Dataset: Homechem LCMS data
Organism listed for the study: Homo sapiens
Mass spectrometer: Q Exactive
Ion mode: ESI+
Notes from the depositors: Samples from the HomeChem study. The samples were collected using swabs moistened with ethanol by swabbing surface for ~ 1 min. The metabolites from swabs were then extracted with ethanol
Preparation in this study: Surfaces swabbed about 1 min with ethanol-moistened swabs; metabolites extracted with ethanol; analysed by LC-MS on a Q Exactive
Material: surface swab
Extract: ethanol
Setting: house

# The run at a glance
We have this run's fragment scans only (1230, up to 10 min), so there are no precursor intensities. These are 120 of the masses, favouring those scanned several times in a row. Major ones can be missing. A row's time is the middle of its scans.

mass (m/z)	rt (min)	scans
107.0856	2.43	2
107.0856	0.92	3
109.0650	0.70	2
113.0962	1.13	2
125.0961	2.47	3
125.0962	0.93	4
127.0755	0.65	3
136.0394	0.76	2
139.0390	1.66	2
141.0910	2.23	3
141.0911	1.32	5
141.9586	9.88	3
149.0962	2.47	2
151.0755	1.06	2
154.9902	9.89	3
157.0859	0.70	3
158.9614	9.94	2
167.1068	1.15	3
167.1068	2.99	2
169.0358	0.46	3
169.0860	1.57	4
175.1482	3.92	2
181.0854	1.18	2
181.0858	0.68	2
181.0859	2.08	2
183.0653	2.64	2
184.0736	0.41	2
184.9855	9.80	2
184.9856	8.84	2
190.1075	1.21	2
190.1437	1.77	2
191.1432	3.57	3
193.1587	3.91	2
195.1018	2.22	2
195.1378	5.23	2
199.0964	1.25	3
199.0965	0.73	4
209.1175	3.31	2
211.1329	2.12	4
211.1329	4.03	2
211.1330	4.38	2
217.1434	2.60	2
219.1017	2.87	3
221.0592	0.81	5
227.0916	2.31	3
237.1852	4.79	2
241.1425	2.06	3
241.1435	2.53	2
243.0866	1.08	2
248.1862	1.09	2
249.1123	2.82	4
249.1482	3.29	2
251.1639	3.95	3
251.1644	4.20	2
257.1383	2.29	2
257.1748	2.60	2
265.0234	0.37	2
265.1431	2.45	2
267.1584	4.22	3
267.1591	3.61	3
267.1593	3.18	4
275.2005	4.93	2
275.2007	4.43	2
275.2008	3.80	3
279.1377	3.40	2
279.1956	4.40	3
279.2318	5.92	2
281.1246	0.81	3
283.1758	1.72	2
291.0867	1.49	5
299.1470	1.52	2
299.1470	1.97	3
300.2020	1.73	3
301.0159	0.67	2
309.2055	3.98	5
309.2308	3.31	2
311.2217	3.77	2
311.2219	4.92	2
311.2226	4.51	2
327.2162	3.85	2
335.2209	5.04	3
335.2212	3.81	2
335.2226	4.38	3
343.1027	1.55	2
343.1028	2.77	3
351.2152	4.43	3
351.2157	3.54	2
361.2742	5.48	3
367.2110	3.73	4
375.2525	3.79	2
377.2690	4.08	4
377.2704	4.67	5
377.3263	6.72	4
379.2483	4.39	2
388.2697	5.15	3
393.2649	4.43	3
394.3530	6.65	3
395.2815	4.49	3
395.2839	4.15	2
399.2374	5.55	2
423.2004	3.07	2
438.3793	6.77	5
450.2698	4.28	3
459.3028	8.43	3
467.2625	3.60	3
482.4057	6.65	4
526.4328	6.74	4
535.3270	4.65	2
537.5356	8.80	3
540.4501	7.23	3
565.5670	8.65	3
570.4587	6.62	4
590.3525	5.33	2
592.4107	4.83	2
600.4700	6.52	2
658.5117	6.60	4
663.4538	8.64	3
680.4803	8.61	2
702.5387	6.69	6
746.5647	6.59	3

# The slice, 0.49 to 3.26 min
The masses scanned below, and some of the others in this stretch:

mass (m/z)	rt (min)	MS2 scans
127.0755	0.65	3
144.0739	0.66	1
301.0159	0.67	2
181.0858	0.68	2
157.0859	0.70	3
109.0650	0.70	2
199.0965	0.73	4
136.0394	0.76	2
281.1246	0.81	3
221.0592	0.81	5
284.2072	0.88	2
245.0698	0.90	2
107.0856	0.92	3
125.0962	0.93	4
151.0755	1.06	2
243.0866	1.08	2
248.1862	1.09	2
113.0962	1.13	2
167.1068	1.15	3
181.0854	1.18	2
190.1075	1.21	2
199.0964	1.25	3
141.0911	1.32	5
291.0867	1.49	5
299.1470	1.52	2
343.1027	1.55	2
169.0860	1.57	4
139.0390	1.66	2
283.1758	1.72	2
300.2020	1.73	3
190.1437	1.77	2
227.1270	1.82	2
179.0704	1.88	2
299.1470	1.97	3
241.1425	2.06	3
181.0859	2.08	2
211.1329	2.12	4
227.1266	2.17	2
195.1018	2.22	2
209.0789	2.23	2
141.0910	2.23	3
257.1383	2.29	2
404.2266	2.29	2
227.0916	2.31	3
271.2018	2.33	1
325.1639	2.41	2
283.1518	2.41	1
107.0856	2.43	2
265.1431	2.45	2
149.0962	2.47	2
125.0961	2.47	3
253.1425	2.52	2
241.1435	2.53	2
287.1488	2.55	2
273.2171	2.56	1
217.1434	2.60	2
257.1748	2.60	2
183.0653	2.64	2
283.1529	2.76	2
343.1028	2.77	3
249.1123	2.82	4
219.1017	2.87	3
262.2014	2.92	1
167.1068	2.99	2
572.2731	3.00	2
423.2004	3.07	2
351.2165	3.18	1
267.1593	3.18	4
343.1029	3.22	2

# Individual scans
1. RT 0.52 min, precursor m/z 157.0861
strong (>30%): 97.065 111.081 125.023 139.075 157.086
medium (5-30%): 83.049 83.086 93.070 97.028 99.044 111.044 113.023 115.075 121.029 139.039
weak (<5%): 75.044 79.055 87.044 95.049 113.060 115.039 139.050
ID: C8H13O3+; most likely C8H12O3 as [M+H]+. No structure assigned.
Fragment ions:
157.086: precursor
139.075: C8H11O2+ (H2O lost)
115.075: C6H11O2+ (C2H2O lost)
115.039: C5H7O3+ (C3H6 lost)
113.023: C5H5O3+ (C3H8 lost)
111.081: C7H11O+ (CH2O2 lost)
111.044: C6H7O2+ (C2H6O lost)
99.044: C5H7O2+ (C3H6O lost)
97.065: C6H9O+ (C2H4O2 lost)
97.028: C5H5O2+ (C3H8O lost)
95.049: C6H7O+ (C2H6O2 lost)
93.070: C7H9+ (CH2O2 + H2O lost)
87.044: C4H7O2+ (C4H6O lost)
83.086: C6H11+ (C2H2O3 lost)
83.049: C5H7O+ (C3H6O2 lost)
79.055: C6H7+ (C2H6O3 lost)

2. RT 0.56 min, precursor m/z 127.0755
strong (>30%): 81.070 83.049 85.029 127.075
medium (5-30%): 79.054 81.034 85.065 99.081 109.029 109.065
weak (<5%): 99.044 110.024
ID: Composition C7H11O2+; not identified further.
Fragment ions:
127.075: precursor
109.065: C7H9O+ (H2O lost)
99.081: C6H11O+ (CO lost)
99.044: C5H7O2+ (C2H4 lost)
85.065: C5H9O+ (C2H2O lost)
85.029: C4H5O2+ (C3H6 lost)
83.049: C5H7O+ (C2H4O lost)
81.070: C6H9+ (CH2O2 lost)
81.034: C5H5O+ (C2H6O lost)
79.054: C6H7+ (CH4O2 lost)

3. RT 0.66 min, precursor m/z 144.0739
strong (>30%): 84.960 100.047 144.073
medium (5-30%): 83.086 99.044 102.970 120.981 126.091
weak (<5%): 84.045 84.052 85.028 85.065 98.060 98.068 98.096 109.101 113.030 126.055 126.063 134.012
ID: Tentative composition C7H11O3+. The selected precursor is its M+1 isotope peak.

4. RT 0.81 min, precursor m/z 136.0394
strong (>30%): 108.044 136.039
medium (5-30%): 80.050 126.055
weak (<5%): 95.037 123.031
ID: Composition C7H6NO2+; not identified further. Likely class: Benzene and substituted derivatives.
Fragment ions:
136.039: precursor
108.044: C6H6NO+ (CO lost)
80.050: C5H6N+ (C2O2 lost)

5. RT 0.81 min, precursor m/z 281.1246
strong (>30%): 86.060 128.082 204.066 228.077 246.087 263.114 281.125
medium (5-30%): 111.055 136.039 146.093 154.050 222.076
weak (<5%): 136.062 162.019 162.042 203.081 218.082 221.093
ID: C12H17N4O4+; most likely C12H16N4O4 as [M+H]+. No structure assigned. Likely class: Benzene and substituted derivatives.
Fragment ions:
281.125: precursor
263.114: C12H15N4O3+ (H2O lost)
246.087: C12H12N3O3+ (H2O + NH3 lost)
228.077: C12H10N3O2+ (2 H2O + NH3 lost)
222.076: C11H12NO4+ (CH5N3 lost)
204.066: C11H10NO3+ (CH7N3O lost)
154.050: C7H8NO3+
146.093: C5H12N3O2+
136.039: C7H6NO2+
128.082: C5H10N3O+
111.055: C5H7N2O+
86.060: C4H8NO+

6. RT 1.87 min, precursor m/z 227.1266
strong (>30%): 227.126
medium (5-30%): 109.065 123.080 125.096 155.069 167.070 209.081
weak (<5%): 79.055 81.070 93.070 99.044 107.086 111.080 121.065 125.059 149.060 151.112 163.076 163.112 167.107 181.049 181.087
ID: Small ions: 167.107 C10H15O2+, 167.070 C9H11O3+, 163.112 C11H15O+, 151.112 C10H15O+, 125.096 C8H13O+, 125.059 C7H9O2+, 123.080 C8H11O+, 121.065 C8H9O+, 109.065 C7H9O+, 107.086 C8H11+, 99.044 C5H7O2+, 93.070 C7H9+, 81.070 C6H9+, 79.055 C6H7+.

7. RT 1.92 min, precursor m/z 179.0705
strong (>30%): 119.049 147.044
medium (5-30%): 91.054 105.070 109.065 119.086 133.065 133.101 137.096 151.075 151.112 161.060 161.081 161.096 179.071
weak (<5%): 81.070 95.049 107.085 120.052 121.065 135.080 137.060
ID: [M+H]+ of C10H10O3; a weak lead is Methyl 4-hydroxycinnamate, COC(=O)C=Cc1ccc(O)cc1 or something close to it.
Ranked candidates for C10H10O3 [M+H]+:
Methyl 4-hydroxycinnamate, COC(=O)C=Cc1ccc(O)cc1 (34%)
Coniferyl aldehyde, COc1cc(C=CC=O)ccc1O (7%)
something else (59%)
Fragment ions:
179.071: precursor
161.060: C10H9O2+ (H2O lost)
151.075: C9H11O2+ (CO lost)
147.044: C9H7O2+ (CH4O lost)
133.065: C9H9O+ (CH2O2 lost)
119.049: C8H7O+ (C2H4O2 lost)
109.065: C7H9O+ (C3H2O2 lost)
105.070: C8H9+ (C2H2O3 lost)
91.054: C7H7+ (C3H4O3 lost)

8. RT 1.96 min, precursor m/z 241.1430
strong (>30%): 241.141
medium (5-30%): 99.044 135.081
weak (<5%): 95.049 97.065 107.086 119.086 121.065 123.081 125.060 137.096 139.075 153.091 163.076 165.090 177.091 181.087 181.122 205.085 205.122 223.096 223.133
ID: Neutral losses: H2O to 223.133, 2 H2O to 205.122, C2H4O2 to 181.122. Ranked ion formulas (unconfirmed): C13H21O4+ 0.88. Under C13H21O4+: fragments: 223.133 C13H19O3+, 205.122 C13H17O2+, 181.122 C11H17O2+, 181.087 C10H13O3+, 177.091 C11H13O2+, 163.076 C10H11O2+, 153.091 C9H13O2+, 139.075 C8H11O2+, 137.096 C9H13O+, 135.081 C9H11O+, 125.060 C7H9O2+, 123.081 C8H11O+, 121.065 C8H9O+, 119.086 C9H11+, 107.086 C8H11+, 99.044 C5H7O2+, 97.065 C6H9O+, 95.049 C6H7O+.

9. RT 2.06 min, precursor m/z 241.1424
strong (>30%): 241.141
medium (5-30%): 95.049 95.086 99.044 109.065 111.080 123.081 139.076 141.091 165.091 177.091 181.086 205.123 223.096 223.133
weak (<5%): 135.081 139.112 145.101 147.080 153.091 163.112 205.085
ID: Small ions: 165.091 C10H13O2+, 163.112 C11H15O+, 153.091 C9H13O2+, 141.091 C8H13O2+, 139.112 C9H15O+, 139.076 C8H11O2+, 135.081 C9H11O+, 123.081 C8H11O+, 111.080 C7H11O+, 109.065 C7H9O+, 99.044 C5H7O2+, 95.086 C7H11+, 95.049 C6H7O+.

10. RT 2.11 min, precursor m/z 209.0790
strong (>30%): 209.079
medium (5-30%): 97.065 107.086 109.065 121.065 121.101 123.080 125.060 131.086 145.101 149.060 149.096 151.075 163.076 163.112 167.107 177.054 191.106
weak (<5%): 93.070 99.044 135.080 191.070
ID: Small ions: 135.080 C9H11O+, 125.060 C7H9O2+, 123.080 C8H11O+, 121.101 C9H13+, 121.065 C8H9O+, 109.065 C7H9O+, 107.086 C8H11+, 99.044 C5H7O2+, 97.065 C6H9O+, 93.070 C7H9+.

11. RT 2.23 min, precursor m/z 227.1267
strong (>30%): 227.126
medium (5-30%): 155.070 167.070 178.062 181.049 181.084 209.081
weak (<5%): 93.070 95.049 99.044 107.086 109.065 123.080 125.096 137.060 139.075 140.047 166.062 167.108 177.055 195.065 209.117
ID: Neutral losses: C2H6O to 181.084. Small ions: 155.070 C8H11O3+, 137.060 C8H9O2+, 125.096 C8H13O+, 123.080 C8H11O+, 109.065 C7H9O+, 107.086 C8H11+, 99.044 C5H7O2+, 95.049 C6H7O+, 93.070 C7H9+.

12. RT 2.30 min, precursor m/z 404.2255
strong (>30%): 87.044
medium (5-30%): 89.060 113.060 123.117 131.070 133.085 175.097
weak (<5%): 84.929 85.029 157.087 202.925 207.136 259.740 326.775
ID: Small ions: 133.085 C6H13O3+, 131.070 C6H11O3+, 123.117 C9H15+, 113.060 C6H9O2+, 89.060 C4H9O2+, 87.044 C4H7O2+. Commonly read as 89.060 (polyethylene glycol unit), though other structures fit. Ranked ion formulas (unconfirmed): C17H35NNaO8+ 0.43.

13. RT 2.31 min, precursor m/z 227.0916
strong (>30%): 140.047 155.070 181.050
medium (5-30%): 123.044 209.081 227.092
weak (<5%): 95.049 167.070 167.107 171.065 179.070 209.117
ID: [M+H]+ of C11H14O5; a weak lead is COc1cc(C(=O)CCO)cc(OC)c1O or something close to it. Likely class: Organooxygen compounds.
Ranked candidates for C11H14O5 [M+H]+:
COc1cc(C(=O)CCO)cc(OC)c1O (40%)
something else (60%)
Fragment ions:
227.092: precursor
209.081: C11H13O4+ (H2O lost)
181.050: C9H9O4+ (C2H6O lost)
155.070: C8H11O3+ (C3H4O2 lost)
140.047: C7H8O3+•
123.044: C7H7O2+

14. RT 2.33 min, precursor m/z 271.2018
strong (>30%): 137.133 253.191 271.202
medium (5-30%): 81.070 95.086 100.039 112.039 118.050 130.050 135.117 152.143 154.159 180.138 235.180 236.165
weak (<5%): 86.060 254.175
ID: C14H27N2O3+; most likely C14H26N2O3 as [M+H]+. No structure assigned.
Fragment ions:
271.202: precursor
254.175: C14H24NO3+ (NH3 lost)
253.191: C14H25N2O2+ (H2O lost)
236.165: C14H22NO2+ (H2O + NH3 lost)
235.180: C14H23N2O+ (2 H2O lost)
180.138: C11H18NO+ (C3H9NO2 lost)
154.159: C10H20N+
152.143: C10H18N+
137.133: C10H17+
135.117: C10H15+
130.050: C5H8NO3+
118.050: C4H8NO3+
112.039: C5H6NO2+
100.039: C4H6NO2+
95.086: C7H11+
81.070: C6H9+

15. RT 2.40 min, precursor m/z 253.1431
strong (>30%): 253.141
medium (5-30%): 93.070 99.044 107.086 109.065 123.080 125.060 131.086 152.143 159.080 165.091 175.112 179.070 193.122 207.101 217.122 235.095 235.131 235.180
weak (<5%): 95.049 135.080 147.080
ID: Neutral losses: 2 H2O to 217.122, C2H6O to 207.101, C2H4O2 to 193.122, C6H10O4 to 107.086. Small ions: 135.080 C9H11O+, 131.086 C10H11+, 125.060 C7H9O2+, 123.080 C8H11O+, 109.065 C7H9O+, 107.086 C8H11+, 99.044 C5H7O2+, 95.049 C6H7O+, 93.070 C7H9+.

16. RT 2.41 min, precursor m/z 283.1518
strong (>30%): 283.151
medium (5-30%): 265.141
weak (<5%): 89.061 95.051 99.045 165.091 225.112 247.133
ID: C13H24NaO5+; most likely C13H24O5 as [M+Na]+. No structure assigned.
Fragment ions:
283.151: precursor
265.141: C13H22NaO4+ (H2O lost)

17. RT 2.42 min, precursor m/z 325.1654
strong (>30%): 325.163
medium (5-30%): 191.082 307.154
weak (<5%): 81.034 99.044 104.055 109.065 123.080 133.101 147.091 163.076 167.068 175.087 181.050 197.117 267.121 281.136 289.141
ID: Likely metal adduct ion.

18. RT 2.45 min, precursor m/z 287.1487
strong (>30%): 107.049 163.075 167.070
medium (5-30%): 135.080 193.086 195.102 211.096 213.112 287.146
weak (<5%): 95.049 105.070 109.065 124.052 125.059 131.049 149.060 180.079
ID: [M+H]+ of C14H22O6; best candidate, uncertain: COc1cc(CCCO)cc(OC)c1OC(CO)CO. Likely class: Benzene and substituted derivatives.
Ranked candidates for C14H22O6 [M+H]+:
COc1cc(CCCO)cc(OC)c1OC(CO)CO (68%)
something else (32%)
Fragment ions:
287.146: precursor
213.112: C11H17O4+ (C3H6O2 lost)
211.096: C11H15O4+ (C3H8O2 lost)
195.102: C11H15O3+ (C3H8O3 lost)
193.086: C11H13O3+
167.070: C9H11O3+
135.080: C9H11O+
107.049: C7H7O+

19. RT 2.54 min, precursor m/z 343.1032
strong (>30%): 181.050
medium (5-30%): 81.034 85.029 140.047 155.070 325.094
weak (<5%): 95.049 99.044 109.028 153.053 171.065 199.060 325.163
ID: [M+H-H2O]+ of C15H20O10; a weak lead is COc1cc(C(=O)OCC2OC(O)C(O)C(O)C2O)cc(OC)c1O or something close to it. Likely class: Tannins.
Fragment ions:
181.050: C9H9O4+
155.070: C8H11O3+
109.028: C6H5O2+
85.029: C4H5O2+
81.034: C5H5O+

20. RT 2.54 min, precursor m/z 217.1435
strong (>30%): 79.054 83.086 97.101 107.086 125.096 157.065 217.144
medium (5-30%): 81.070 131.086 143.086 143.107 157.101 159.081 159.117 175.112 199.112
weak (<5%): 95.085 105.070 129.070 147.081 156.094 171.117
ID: Tentatively the lipid MG 8:0;O (C11H22O5, [M+H-H2O]+).
Fragment ions:
217.144: precursor
143.107: C8H15O2+ (C3H6O2 lost)
131.086: C10H11+
125.096: C8H13O+ (C3H8O3 lost)
107.086: C8H11+
105.070: C8H9+
97.101: C7H13+
95.085: C7H11+
83.086: C6H11+
81.070: C6H9+
79.054: C6H7+

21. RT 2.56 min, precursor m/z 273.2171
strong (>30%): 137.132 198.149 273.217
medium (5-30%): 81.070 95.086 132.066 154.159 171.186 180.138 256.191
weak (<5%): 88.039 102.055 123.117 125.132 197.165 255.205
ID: C14H29N2O3+; most likely C14H28N2O3 as [M+H]+. No structure assigned.
Fragment ions:
273.217: precursor
256.191: C14H26NO3+ (NH3 lost)
198.149: C11H20NO2+ (C3H9NO lost)
197.165: C11H21N2O+ (C3H8O2 lost)
180.138: C11H18NO+
171.186: C10H23N2+
154.159: C10H20N+
137.132: C10H17+
132.066: C5H10NO3+
123.117: C9H15+
95.086: C7H11+
81.070: C6H9+

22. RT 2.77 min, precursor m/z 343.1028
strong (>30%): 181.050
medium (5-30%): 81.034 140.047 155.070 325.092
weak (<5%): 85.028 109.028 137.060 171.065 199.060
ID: [M+H-H2O]+ of C15H20O10; a weak lead is COc1cc(C(=O)OCC2OC(O)C(O)C(O)C2O)cc(OC)c1O or something close to it. Likely class: Tannins.
Fragment ions:
325.092: C15H17O8+ (H2O lost)
181.050: C9H9O4+
155.070: C8H11O3+
109.028: C6H5O2+
85.028: C4H5O2+
81.034: C5H5O+

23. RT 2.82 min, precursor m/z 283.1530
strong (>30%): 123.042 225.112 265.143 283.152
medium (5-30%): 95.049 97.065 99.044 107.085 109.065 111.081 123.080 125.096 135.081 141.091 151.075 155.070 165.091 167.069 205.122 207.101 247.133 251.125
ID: Neutral losses: H2O to 265.143. Small ions: 155.070 C8H11O3+, 141.091 C8H13O2+, 135.081 C9H11O+, 125.096 C8H13O+, 123.080 C8H11O+, 111.081 C7H11O+, 109.065 C7H9O+, 107.085 C8H11+, 99.044 C5H7O2+, 97.065 C6H9O+, 95.049 C6H7O+.

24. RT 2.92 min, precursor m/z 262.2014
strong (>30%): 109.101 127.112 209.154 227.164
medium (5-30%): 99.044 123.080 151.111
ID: Composition C13H28NO4+; not identified further.
Fragment ions:
227.164: C13H23O3+ (H2O + NH3 lost)
209.154: C13H21O2+ (2 H2O + NH3 lost)
151.111: C10H15O+
127.112: C8H15O+
123.080: C8H11O+
109.101: C8H13+
99.044: C5H7O2+

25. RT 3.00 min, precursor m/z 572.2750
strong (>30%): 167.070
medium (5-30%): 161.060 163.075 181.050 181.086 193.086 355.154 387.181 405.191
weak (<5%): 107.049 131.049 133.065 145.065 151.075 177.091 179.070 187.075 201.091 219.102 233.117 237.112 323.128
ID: Small ions: 167.070 C9H11O3+. Ranked ion formulas (unconfirmed): C29H44NNaO7P+ 0.13.

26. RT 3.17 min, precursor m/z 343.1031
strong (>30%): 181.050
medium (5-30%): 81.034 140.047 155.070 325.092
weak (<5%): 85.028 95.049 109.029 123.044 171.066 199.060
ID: [M+H-H2O]+ of C15H20O10; a weak lead is COc1cc(C(=O)OCC2OC(O)C(O)C(O)C2O)cc(OC)c1O or something close to it. Likely class: Tannins.
Fragment ions:
325.092: C15H17O8+ (H2O lost)
181.050: C9H9O4+
155.070: C8H11O3+
140.047: C7H8O3+•
109.029: C6H5O2+
85.028: C4H5O2+
81.034: C5H5O+

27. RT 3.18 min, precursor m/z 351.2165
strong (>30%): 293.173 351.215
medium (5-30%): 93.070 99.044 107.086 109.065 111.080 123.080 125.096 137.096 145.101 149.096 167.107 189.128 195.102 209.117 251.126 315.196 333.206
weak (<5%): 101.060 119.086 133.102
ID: Composition C20H31O5+; not identified further.
Fragment ions:
351.215: precursor
333.206: C20H29O4+ (H2O lost)
315.196: C20H27O3+ (2 H2O lost)
209.117: C12H17O3+
195.102: C11H15O3+
189.128: C13H17O+
167.107: C10H15O2+
149.096: C10H13O+
145.101: C11H13+
137.096: C9H13O+
133.102: C10H13+
125.096: C8H13O+
123.080: C8H11O+
119.086: C9H11+
111.080: C7H11O+
109.065: C7H9O+
107.086: C8H11+
101.060: C5H9O2+
99.044: C5H7O2+
93.070: C7H9+

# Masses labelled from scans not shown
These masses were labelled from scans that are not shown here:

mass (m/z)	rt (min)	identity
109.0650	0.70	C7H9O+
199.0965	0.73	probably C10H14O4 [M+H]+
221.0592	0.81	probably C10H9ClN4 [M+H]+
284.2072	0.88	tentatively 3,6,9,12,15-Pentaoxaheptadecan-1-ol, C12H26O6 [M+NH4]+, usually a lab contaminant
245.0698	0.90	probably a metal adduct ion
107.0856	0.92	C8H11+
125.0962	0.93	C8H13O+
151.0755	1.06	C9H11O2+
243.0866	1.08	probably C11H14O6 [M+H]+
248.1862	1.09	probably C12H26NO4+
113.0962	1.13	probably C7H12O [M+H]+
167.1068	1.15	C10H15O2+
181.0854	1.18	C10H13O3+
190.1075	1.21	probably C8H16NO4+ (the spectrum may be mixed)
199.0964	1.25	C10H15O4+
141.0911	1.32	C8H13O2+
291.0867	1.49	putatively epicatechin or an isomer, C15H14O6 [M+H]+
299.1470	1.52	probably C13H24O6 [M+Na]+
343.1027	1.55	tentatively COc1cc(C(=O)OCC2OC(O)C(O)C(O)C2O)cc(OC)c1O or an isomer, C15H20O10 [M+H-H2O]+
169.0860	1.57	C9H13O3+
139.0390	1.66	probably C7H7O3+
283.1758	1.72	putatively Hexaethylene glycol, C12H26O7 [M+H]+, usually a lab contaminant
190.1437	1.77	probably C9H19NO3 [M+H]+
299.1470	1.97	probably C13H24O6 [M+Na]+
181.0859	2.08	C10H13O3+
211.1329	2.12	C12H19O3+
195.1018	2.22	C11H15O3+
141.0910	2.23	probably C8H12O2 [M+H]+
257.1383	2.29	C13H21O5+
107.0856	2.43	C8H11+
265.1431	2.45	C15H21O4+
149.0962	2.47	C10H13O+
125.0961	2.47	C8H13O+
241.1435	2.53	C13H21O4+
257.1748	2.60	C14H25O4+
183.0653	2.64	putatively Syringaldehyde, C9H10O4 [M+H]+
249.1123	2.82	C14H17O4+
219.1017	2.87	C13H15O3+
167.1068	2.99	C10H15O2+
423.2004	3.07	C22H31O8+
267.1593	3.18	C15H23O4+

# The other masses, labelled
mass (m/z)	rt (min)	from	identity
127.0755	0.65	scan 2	C7H11O2+
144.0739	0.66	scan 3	perhaps an isotope peak of C7H11O3+
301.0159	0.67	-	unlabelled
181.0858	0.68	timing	probably [M+H-H2O]+ of the molecule that gives 199.0965 (C10H14O4)
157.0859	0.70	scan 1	probably C8H12O3 [M+H]+
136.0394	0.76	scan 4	C7H6NO2+
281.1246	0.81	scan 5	probably C12H16N4O4 [M+H]+
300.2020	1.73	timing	probably [M+NH4]+ of the molecule that gives 283.1758 (putatively Hexaethylene glycol), usually a lab contaminant
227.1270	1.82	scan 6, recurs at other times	unlabelled (perhaps background, or a peak's tail)
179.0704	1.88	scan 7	tentatively Methyl 4-hydroxycinnamate or an isomer, C10H10O3 [M+H]+
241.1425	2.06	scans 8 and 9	unlabelled
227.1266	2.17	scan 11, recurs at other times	unlabelled (perhaps background, or a peak's tail)
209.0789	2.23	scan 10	unlabelled
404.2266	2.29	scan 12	unlabelled
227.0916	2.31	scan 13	tentatively COc1cc(C(=O)CCO)cc(OC)c1O or an isomer, C11H14O5 [M+H]+
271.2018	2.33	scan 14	probably C14H26N2O3 [M+H]+
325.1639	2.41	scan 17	probably a metal adduct ion
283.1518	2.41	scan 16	probably C13H24O5 [M+Na]+
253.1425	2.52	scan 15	unlabelled
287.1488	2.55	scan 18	tentatively COc1cc(CCCO)cc(OC)c1OC(CO)CO, C14H22O6 [M+H]+
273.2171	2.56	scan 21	probably C14H28N2O3 [M+H]+
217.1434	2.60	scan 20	tentatively MG 8:0;O, C11H22O5 [M+H-H2O]+
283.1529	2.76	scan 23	unlabelled
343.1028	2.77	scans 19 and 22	tentatively COc1cc(C(=O)OCC2OC(O)C(O)C(O)C2O)cc(OC)c1O or an isomer, C15H20O10 [M+H-H2O]+
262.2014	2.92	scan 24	C13H28NO4+
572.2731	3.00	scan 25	unlabelled
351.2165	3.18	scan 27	C20H31O5+
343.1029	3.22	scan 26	tentatively COc1cc(C(=O)OCC2OC(O)C(O)C(O)C2O)cc(OC)c1O or an isomer, C15H20O10 [M+H-H2O]+

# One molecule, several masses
- At 0.73 min, 2 masses probably come from one molecule, C10H14O4: 199.0965 [M+H]+ and 181.0858 [M+H-H2O]+.
- At 1.72 min, 2 masses probably come from one molecule, putatively Hexaethylene glycol (C12H26O7), usually a lab contaminant: 283.1758 [M+H]+ and 300.2020 [M+NH4]+.